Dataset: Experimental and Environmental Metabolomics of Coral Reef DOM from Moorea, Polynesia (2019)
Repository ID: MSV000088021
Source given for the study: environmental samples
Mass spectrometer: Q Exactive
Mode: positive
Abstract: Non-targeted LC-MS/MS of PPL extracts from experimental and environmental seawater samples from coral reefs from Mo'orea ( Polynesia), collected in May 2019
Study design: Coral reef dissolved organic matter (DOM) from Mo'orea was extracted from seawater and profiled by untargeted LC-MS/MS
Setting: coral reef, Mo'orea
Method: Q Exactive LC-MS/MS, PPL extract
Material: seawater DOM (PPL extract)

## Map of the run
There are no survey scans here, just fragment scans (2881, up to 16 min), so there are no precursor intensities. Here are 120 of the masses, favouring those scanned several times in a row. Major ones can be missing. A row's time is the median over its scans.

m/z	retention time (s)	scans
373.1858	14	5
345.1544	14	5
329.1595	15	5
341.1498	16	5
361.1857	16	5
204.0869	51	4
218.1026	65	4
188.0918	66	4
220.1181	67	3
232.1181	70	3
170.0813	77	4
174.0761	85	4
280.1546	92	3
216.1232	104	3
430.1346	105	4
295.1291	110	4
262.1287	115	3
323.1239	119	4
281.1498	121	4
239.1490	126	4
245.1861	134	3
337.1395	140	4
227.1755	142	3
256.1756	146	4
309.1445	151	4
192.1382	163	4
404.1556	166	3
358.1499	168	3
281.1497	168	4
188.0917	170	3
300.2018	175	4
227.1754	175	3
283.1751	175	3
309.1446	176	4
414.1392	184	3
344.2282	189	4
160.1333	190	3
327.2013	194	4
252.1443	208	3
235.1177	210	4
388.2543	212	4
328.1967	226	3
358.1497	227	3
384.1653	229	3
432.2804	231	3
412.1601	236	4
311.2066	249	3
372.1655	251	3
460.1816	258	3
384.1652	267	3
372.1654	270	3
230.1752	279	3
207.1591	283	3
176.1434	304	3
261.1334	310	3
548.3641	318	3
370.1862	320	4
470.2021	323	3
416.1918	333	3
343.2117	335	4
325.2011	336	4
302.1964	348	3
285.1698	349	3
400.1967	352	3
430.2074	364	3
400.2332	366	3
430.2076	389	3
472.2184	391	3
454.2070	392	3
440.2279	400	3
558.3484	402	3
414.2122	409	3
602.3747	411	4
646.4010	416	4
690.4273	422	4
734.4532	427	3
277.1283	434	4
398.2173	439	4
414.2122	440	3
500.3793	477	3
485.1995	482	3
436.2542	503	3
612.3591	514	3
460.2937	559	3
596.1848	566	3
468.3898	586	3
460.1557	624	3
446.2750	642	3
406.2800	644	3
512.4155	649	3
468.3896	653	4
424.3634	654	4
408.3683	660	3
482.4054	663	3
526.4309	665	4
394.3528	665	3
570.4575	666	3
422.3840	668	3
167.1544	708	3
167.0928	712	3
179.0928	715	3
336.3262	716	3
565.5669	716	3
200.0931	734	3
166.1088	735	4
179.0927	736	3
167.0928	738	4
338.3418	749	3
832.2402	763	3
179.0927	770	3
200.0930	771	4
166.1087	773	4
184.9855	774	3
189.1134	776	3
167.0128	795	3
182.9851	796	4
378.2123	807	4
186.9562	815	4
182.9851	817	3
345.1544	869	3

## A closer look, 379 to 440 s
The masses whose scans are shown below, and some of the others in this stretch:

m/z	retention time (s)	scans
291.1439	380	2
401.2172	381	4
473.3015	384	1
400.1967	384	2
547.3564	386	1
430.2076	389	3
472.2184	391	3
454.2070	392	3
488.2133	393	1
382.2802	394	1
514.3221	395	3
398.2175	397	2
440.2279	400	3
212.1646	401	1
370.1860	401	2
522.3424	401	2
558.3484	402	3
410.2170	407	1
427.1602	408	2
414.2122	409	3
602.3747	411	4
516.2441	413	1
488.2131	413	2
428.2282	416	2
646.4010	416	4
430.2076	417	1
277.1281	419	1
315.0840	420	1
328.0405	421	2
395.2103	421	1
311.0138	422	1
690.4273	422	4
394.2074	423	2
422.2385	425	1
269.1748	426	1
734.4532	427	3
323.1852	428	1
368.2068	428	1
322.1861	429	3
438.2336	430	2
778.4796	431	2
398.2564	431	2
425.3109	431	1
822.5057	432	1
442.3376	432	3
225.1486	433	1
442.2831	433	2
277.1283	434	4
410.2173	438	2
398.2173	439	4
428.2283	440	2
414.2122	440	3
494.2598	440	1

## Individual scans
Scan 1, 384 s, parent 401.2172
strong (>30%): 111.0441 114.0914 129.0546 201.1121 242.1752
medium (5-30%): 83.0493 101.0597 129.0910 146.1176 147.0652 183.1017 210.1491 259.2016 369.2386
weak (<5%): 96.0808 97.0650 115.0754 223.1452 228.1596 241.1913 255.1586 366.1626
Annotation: Likely formula C20H32O8 ([M+H]+, ion C20H33O8+). Some main peaks are unassigned, so the spectrum may be mixed.

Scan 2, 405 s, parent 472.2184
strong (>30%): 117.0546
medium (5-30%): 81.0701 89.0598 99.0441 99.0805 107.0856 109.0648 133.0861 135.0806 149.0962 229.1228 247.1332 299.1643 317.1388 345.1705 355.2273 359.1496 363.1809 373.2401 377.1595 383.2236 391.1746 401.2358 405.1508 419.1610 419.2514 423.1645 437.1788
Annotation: Likely formula C22H30O10 ([M+NH4]+, ion C22H34NO10+). (p = 0.85).
Assigned peaks:
81.0701 C6H9+
89.0598 C4H9O2+
99.0441 C5H7O2+
99.0805 C6H11O+
107.0856 C8H11+
109.0648 C7H9O+
117.0546 C5H9O3+
133.0861 C6H13O3+
135.0806 C9H11O+
149.0962 C10H13O+
229.1228 C15H17O2+
247.1332 C15H19O3+
299.1643 C19H23O3+
345.1705 C20H25O5+
359.1496 C20H23O6+
363.1809 C20H27O6+ (C2H7NO4 lost)
377.1595 C20H25O7+
391.1746 C21H27O7+
423.1645 C21H27O9+

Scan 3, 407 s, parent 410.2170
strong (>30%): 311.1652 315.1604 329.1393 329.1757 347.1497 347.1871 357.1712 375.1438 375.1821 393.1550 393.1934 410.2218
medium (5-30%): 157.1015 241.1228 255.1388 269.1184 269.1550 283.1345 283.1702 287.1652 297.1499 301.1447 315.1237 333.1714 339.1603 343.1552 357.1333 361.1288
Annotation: Likely formula C21H28O7 ([M+NH4]+, ion C21H32NO7+).

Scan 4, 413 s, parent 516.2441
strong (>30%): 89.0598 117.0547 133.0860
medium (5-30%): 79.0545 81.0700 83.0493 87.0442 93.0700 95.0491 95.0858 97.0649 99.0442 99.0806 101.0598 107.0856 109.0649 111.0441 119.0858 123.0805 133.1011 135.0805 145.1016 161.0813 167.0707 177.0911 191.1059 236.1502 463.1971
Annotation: Likely formula C24H34O11 ([M+NH4]+, ion C24H38NO11+). (p = 0.84).
Assigned peaks:
79.0545 C6H7+
81.0700 C6H9+
83.0493 C5H7O+
87.0442 C4H7O2+
89.0598 C4H9O2+
93.0700 C7H9+
95.0491 C6H7O+
95.0858 C7H11+
97.0649 C6H9O+
99.0442 C5H7O2+
99.0806 C6H11O+
101.0598 C5H9O2+
107.0856 C8H11+
109.0649 C7H9O+
111.0441 C6H7O2+
117.0547 C5H9O3+
119.0858 C9H11+
123.0805 C8H11O+
133.0860 C6H13O3+
133.1011 C10H13+
135.0805 C9H11O+
145.1016 C11H13+
161.0813 C7H13O4+
167.0707 C9H11O3+
177.0911 C11H13O2+
191.1059 C12H15O2+
236.1502 C10H22NO5+
463.1971 C24H31O9+ (2 H2O + NH3 lost)

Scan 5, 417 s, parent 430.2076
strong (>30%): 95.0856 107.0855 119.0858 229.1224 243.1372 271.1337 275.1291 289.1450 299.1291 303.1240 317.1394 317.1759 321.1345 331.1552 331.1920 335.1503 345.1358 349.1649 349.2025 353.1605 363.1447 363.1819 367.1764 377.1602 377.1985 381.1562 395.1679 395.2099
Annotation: Likely formula C20H28O9 ([M+NH4]+, ion C20H32NO9+). This scan alone may not settle the call. (p = 0.92).
Assigned peaks:
95.0856 C7H11+
107.0855 C8H11+
119.0858 C9H11+
229.1224 C15H17O2+
271.1337 C17H19O3+
317.1394 C18H21O5+
317.1759 C19H25O4+
331.1552 C19H23O5+
349.1649 C19H25O6+
353.1605 C18H25O7+ (C2H7NO2 lost)
363.1447 C19H23O7+
367.1764 C19H27O7+ (CH5NO2 lost)
377.1602 C20H25O7+ (2 H2O + NH3 lost)

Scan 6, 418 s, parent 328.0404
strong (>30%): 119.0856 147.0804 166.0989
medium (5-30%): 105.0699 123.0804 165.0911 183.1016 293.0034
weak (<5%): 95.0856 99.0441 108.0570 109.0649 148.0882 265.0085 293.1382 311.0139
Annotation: Fragments with one fitting formula: 123.0804 C8H11O+, 119.0856 C9H11+, 105.0699 C8H9+. Candidate ion formulas, none certain: C14H15ClNO4S+ 0.41.

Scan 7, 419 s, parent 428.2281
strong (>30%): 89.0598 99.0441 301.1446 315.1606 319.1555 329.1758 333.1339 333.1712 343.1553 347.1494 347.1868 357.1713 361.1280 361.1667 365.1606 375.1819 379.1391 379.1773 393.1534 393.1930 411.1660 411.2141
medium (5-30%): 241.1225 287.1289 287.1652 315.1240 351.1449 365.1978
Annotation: Likely formula C21H30O8 ([M+NH4]+, ion C21H34NO8+).

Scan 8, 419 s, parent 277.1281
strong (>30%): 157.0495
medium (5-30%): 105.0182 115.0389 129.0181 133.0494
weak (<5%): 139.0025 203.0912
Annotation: Putatively Triethyl citrate (C12H20O7, [M+H]+): CCOC(=O)CC(O)(CC(=O)OCC)C(=O)OCC.
Assigned peaks:
105.0182 C3H5O4+ (C9H16O3 lost)
115.0389 C5H7O3+ (C7H14O4 lost)
129.0181 C5H5O4+ (C7H16O3 lost)
133.0494 C5H9O4+ (C7H12O3 lost)
157.0495 C7H9O4+ (C5H12O3 lost)
203.0912 C9H15O5+ (C3H6O2 lost)

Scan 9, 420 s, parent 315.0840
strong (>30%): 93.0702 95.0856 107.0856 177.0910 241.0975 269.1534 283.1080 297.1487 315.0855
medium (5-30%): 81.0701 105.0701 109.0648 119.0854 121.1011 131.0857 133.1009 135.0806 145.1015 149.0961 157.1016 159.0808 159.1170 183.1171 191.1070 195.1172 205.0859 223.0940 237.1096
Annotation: Appears at about the same time as scan 8, and together they fit one molecule, C12H20O7, as [M+H]+ there and [M+K]+ here. That would make the ion C12H20KO7+.
Assigned peaks:
81.0701 C6H9+
93.0702 C7H9+
95.0856 C7H11+
105.0701 C8H9+
107.0856 C8H11+
109.0648 C7H9O+
119.0854 C9H11+
121.1011 C9H13+ (C3H7KO7 lost)
131.0857 C10H11+
133.1009 C10H13+
135.0806 C9H11O+
145.1015 C11H13+
149.0961 C10H13O+
157.1016 C12H13+
159.0808 C11H11O+
177.0910 C11H13O2+
205.0859 C12H13O3+
315.0855 C12H20KO7+ (precursor)

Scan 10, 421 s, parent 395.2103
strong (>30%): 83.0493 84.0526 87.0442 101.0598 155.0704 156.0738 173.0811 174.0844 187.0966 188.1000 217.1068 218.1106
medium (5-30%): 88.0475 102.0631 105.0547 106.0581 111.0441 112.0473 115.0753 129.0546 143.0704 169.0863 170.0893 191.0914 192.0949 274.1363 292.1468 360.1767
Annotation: Likely formula C17H28O9 ([M+NH4]+, ion C17H32NO9+). What was isolated is the M+1 isotope of that ion. (p = 0.88)

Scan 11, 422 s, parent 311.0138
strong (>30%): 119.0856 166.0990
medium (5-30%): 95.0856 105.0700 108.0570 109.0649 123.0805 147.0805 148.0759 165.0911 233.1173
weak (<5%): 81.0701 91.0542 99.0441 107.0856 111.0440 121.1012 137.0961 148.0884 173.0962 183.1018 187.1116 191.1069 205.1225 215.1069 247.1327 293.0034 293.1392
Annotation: Fragments with one fitting formula: 109.0649 C7H9O+, 105.0700 C8H9+, 95.0856 C7H11+.

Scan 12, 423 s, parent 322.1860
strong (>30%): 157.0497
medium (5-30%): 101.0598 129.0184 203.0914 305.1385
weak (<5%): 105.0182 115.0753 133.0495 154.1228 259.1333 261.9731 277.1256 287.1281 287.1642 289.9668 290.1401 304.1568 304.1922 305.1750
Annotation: Likely formula C14H24O7 ([M+NH4]+, ion C14H28NO7+). (p = 0.90).
Assigned peaks:
101.0598 C5H9O2+
129.0184 C5H5O4+
133.0495 C5H9O4+ (C9H19NO3 lost)
157.0497 C7H9O4+
203.0914 C9H15O5+ (C5H13NO2 lost)

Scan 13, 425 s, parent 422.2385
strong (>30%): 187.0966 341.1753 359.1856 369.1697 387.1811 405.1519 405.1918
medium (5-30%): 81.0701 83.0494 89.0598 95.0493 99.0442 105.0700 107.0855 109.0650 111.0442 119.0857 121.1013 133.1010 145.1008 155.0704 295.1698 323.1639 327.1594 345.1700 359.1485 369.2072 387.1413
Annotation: Composition C19H36NO9+; not identified further. This scan alone may not settle the call. Some main peaks are unassigned, so the spectrum may be mixed.

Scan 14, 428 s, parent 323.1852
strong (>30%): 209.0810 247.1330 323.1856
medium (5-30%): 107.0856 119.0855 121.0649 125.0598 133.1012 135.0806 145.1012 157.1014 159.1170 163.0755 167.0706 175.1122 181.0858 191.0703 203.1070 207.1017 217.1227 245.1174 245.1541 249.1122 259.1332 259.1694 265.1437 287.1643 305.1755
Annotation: Composition C18H27O5+; not identified further. (p = 1.00).
Assigned peaks:
107.0856 C8H11+
119.0855 C9H11+
121.0649 C8H9O+
125.0598 C7H9O2+ (C11H18O3 lost)
133.1012 C10H13+ (C8H14O5 lost)
135.0806 C9H11O+ (C9H16O4 lost)
145.1012 C11H13+ (C7H14O5 lost)
157.1014 C12H13+ (C6H14O5 lost)
159.1170 C12H15+ (C6H12O5 lost)
163.0755 C10H11O2+ (C8H16O3 lost)
167.0706 C9H11O3+ (C9H16O2 lost)
175.1122 C12H15O+ (C6H12O4 lost)
181.0858 C10H13O3+ (C8H14O2 lost)
191.0703 C11H11O3+ (C7H16O2 lost)
203.1070 C13H15O2+ (C5H12O3 lost)
207.1017 C12H15O3+ (C6H12O2 lost)
209.0810 C11H13O4+ (C7H14O lost)
217.1227 C14H17O2+ (C4H10O3 lost)
245.1174 C15H17O3+
245.1541 C16H21O2+ (C2H6O3 lost)
247.1330 C15H19O3+ (C3H8O2 lost)
249.1122 C14H17O4+ (C4H10O lost)
259.1332 C16H19O3+
259.1694 C17H23O2+ (CH2O2 + H2O lost)
265.1437 C15H21O4+ (C3H6O lost)
287.1643 C18H23O3+ (2 H2O lost)
305.1755 C18H25O4+ (H2O lost)
323.1856 C18H27O5+ (precursor)

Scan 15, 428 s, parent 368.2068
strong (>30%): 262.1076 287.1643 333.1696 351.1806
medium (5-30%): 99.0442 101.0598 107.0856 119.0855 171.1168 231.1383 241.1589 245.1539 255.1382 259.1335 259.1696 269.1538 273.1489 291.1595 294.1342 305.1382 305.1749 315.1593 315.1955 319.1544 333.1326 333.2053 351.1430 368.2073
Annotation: Likely formula C19H26O6 ([M+NH4]+, ion C19H30NO6+). (p = 0.98).
Assigned peaks:
99.0442 C5H7O2+
101.0598 C5H9O2+
107.0856 C8H11+
119.0855 C9H11+
171.1168 C13H15+ (C6H15NO6 lost)
231.1383 C15H19O2+ (C4H11NO4 lost)
241.1589 C17H21O+
245.1539 C16H21O2+ (C3H9NO4 lost)
255.1382 C17H19O2+
259.1335 C16H19O3+
259.1696 C17H23O2+ (C2H7NO4 lost)
269.1538 C18H21O2+
273.1489 C17H21O3+
287.1643 C18H23O3+
291.1595 C17H23O4+ (C2H7NO2 lost)
294.1342 C15H20NO5+ (C4H10O lost)
305.1382 C17H21O5+
305.1749 C18H25O4+ (CH5NO2 lost)
315.1593 C19H23O4+ (2 H2O + NH3 lost)
319.1544 C18H23O5+
333.1696 C19H25O5+ (H2O + NH3 lost)
351.1806 C19H27O6+ (NH3 lost)
368.2073 C19H30NO6+ (precursor)

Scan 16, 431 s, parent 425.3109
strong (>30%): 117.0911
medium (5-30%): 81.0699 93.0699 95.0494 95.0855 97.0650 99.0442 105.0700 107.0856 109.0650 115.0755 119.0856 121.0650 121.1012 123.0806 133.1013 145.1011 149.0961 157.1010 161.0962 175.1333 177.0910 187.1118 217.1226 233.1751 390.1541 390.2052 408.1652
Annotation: [M+H]+ of C21H44O8; probably PPG (7), CC(O)COC(C)COC(C)COC(C)COC(C)COC(C)COC(C)CO or a near isomer. (p = 0.79). Likely class: Organooxygen compounds.
Possible structures for C21H44O8 [M+H]+ (probability):
PPG (7), CC(O)COC(C)COC(C)COC(C)COC(C)COC(C)COC(C)CO: 0.29
CC(O)COCC(C)OCC(C)OCC(C)OCC(C)OCC(C)OCC(C)O: 0.05
OCCCOCCCOCCCOCCCOCCCOCCCOCCCO: 0.04
something else: 0.62
Assigned peaks:
81.0699 C6H9+
93.0699 C7H9+
95.0494 C6H7O+
95.0855 C7H11+
97.0650 C6H9O+
99.0442 C5H7O2+
105.0700 C8H9+
107.0856 C8H11+
109.0650 C7H9O+
115.0755 C6H11O2+
117.0911 C6H13O2+
119.0856 C9H11+
121.0650 C8H9O+
121.1012 C9H13+
123.0806 C8H11O+
133.1013 C10H13+
145.1011 C11H13+
149.0961 C10H13O+
157.1010 C12H13+
161.0962 C11H13O+
175.1333 C9H19O3+
177.0910 C11H13O2+
187.1118 C13H15O+
217.1226 C14H17O2+
233.1751 C12H25O4+ (C9H20O4 lost)

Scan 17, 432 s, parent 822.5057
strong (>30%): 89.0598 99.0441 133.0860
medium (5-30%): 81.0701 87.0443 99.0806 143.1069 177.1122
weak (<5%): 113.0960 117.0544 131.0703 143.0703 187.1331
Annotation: Likely formula C37H72O18 ([M+NH4]+, ion C37H76NO18+). (p = 0.90).
Assigned peaks:
81.0701 C6H9+
87.0443 C4H7O2+
89.0598 C4H9O2+
99.0441 C5H7O2+
99.0806 C6H11O+
131.0703 C6H11O3+
133.0860 C6H13O3+
143.1069 C8H15O2+
177.1122 C8H17O4+

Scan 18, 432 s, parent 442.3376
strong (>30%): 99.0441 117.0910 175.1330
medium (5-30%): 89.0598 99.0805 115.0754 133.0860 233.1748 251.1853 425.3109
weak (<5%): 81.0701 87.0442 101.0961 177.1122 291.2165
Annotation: Comes out with scan 16, and together they fit one molecule, C21H44O8, as [M+H]+ there and [M+NH4]+ here. [M+NH4]+ of C21H44O8, probably PPG (7), CC(O)COC(C)COC(C)COC(C)COC(C)COC(C)COC(C)CO. (p = 0.73).
Possible structures for C21H44O8 [M+NH4]+ (probability):
PPG (7), CC(O)COC(C)COC(C)COC(C)COC(C)COC(C)COC(C)CO: 0.73
CC(O)COCC(C)OCC(C)OCC(C)OCC(C)OCC(C)OCC(C)O: 0.04
something else: 0.23
Assigned peaks:
89.0598 C4H9O2+ (piece *COC(C)CO)
99.0441 C5H7O2+
99.0805 C6H11O+
115.0754 C6H11O2+
117.0910 C6H13O2+
133.0860 C6H13O3+
175.1330 C9H19O3+
233.1748 C12H25O4+
251.1853 C12H27O5+ (C9H21NO3 lost)
425.3109 C21H45O8+ (NH3 lost)

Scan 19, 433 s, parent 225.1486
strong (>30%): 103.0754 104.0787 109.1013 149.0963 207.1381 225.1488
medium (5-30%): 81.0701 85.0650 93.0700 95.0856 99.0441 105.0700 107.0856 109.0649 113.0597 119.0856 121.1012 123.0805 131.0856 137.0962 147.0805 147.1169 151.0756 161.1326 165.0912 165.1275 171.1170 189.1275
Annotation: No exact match. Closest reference: 7-methylidene-10-oxo-4-propan-2-ylundec-5-enoic acid, C=C(C=CC(CCC(=O)O)C(C)C)CCC(C)=O ([M+H]+ 253.1798), shifted by -28.0313 (-C2H4). Likely C13H20O3, observed as [M+H]+. Treat the relationship as a lead only.
Assigned peaks:
81.0701 C6H9+ (C7H12O3 lost)
85.0650 C5H9O+ (C8H12O2 lost)
93.0700 C7H9+ (C6H12O3 lost)
95.0856 C7H11+ (C6H10O3 lost)
99.0441 C5H7O2+ (C8H14O lost)
105.0700 C8H9+ (C5H12O3 lost)
107.0856 C8H11+ (C5H10O3 lost)
109.0649 C7H9O+ (C6H12O2 lost)
109.1013 C8H13+ (C5H8O3 lost)
113.0597 C6H9O2+ (C7H12O lost)
119.0856 C9H11+ (C4H10O3 lost)
121.1012 C9H13+ (C4H8O3 lost)
123.0805 C8H11O+ (C5H10O2 lost)
131.0856 C10H11+
137.0962 C9H13O+ (C4H8O2 lost)
147.0805 C10H11O+
147.1169 C11H15+ (C2H6O3 lost)
149.0963 C10H13O+ (C3H8O2 lost)
151.0756 C9H11O2+ (C4H10O lost)
161.1326 C12H17+ (CH2O2 + H2O lost)
165.0912 C10H13O2+ (C3H8O lost)
165.1275 C11H17O+ (C2H4O2 lost)
171.1170 C13H15+ (3 H2O lost)
189.1275 C13H17O+ (2 H2O lost)
207.1381 C13H19O2+ (H2O lost)
225.1488 C13H21O3+ (precursor)

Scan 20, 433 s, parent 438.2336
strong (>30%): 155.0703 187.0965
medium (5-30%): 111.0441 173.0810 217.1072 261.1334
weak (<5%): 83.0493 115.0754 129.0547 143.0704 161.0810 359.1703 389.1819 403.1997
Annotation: Likely formula C19H32O10 ([M+NH4]+, ion C19H36NO10+). (p = 0.97).
Assigned peaks:
111.0441 C6H7O2+
143.0704 C7H11O3+
155.0703 C8H11O3+
173.0810 C8H13O4+
187.0965 C9H15O4+
217.1072 C10H17O5+
261.1334 C12H21O6+ (C7H15NO4 lost)

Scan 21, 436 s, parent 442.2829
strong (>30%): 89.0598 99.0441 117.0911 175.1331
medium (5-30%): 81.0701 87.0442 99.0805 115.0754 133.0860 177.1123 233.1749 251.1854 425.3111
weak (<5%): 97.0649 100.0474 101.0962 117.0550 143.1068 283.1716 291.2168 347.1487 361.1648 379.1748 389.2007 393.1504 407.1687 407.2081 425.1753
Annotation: Fragments with one fitting formula: 133.0860 C6H13O3+, 117.0911 C6H13O2+, 115.0754 C6H11O2+, 99.0805 C6H11O+, 99.0441 C5H7O2+, 89.0598 C4H9O2+, 87.0442 C4H7O2+, 81.0701 C6H9+. Candidate ion formulas, none certain: C20H44NO7S+ 0.08.

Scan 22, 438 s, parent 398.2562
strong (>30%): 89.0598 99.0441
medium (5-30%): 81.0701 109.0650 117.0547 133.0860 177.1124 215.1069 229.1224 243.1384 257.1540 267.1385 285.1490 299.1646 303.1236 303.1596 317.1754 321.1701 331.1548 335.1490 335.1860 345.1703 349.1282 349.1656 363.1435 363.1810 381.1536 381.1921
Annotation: Fragments with one fitting formula: 133.0860 C6H13O3+, 117.0547 C5H9O3+, 109.0650 C7H9O+, 99.0441 C5H7O2+, 89.0598 C4H9O2+, 81.0701 C6H9+.

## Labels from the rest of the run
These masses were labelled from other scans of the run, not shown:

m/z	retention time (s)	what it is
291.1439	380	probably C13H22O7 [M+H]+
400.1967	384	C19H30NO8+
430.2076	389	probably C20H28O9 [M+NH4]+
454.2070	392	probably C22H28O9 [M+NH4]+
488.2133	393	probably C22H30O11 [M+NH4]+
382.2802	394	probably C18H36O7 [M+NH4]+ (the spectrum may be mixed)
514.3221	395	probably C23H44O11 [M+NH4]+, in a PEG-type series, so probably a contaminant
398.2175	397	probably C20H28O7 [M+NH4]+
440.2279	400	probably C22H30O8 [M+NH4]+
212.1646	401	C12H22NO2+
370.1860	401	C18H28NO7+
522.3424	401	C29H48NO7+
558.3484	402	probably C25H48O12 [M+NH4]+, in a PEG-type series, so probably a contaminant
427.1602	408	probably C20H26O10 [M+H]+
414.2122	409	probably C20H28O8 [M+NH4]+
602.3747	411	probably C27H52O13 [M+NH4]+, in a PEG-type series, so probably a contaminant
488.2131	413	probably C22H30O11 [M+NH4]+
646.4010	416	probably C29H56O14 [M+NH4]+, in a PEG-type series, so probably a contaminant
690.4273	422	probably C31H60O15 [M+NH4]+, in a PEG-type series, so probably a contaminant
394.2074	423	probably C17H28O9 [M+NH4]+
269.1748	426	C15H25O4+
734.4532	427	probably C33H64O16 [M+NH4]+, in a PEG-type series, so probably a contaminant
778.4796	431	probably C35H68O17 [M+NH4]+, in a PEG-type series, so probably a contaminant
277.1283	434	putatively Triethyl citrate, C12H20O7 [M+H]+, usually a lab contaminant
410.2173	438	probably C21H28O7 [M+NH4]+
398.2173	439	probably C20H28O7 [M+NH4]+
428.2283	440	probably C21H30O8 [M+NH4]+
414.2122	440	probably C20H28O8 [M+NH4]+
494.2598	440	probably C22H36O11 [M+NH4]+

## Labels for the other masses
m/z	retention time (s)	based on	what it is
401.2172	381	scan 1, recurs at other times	probably C20H32O8 [M+H]+ (the spectrum may be mixed) (perhaps background, or a peak's tail)
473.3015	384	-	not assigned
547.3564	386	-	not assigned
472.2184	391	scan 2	probably C22H30O10 [M+NH4]+
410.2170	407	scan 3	probably C21H28O7 [M+NH4]+
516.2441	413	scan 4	probably C24H34O11 [M+NH4]+
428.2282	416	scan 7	probably C21H30O8 [M+NH4]+
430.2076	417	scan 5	probably C20H28O9 [M+NH4]+
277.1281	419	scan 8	putatively Triethyl citrate, C12H20O7 [M+H]+, usually a lab contaminant
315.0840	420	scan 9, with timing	probably [M+K]+ of the molecule that gives 277.1281 (putatively Triethyl citrate), usually a lab contaminant
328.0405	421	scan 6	not assigned
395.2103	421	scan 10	perhaps an isotope peak of C17H32NO9+
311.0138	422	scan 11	not assigned
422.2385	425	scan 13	probably C19H36NO9+ (the spectrum may be mixed)
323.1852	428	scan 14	C18H27O5+
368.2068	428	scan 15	probably C19H26O6 [M+NH4]+
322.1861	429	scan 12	probably C14H24O7 [M+NH4]+
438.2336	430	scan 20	probably C19H32O10 [M+NH4]+
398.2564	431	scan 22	not assigned
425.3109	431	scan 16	likely PPG (7) or an isomer, C21H44O8 [M+H]+, usually a lab contaminant
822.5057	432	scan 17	probably C37H72O18 [M+NH4]+, in a PEG-type series, so probably a contaminant
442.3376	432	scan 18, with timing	probably [M+NH4]+ of the molecule that gives 425.3109 (likely PPG (7) or an isomer), usually a lab contaminant
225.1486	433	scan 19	probably C13H20O3 [M+H]+
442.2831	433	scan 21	not assigned

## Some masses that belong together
- At 419 s, 2 masses probably come from one molecule, putatively Triethyl citrate (C12H20O7), usually a lab contaminant: 277.1281 [M+H]+ and 315.0840 [M+K]+.
- At 431 s, 2 masses probably come from one molecule, likely PPG (7) or an isomer (C21H44O8), usually a lab contaminant: 425.3109 [M+H]+ and 442.3376 [M+NH4]+.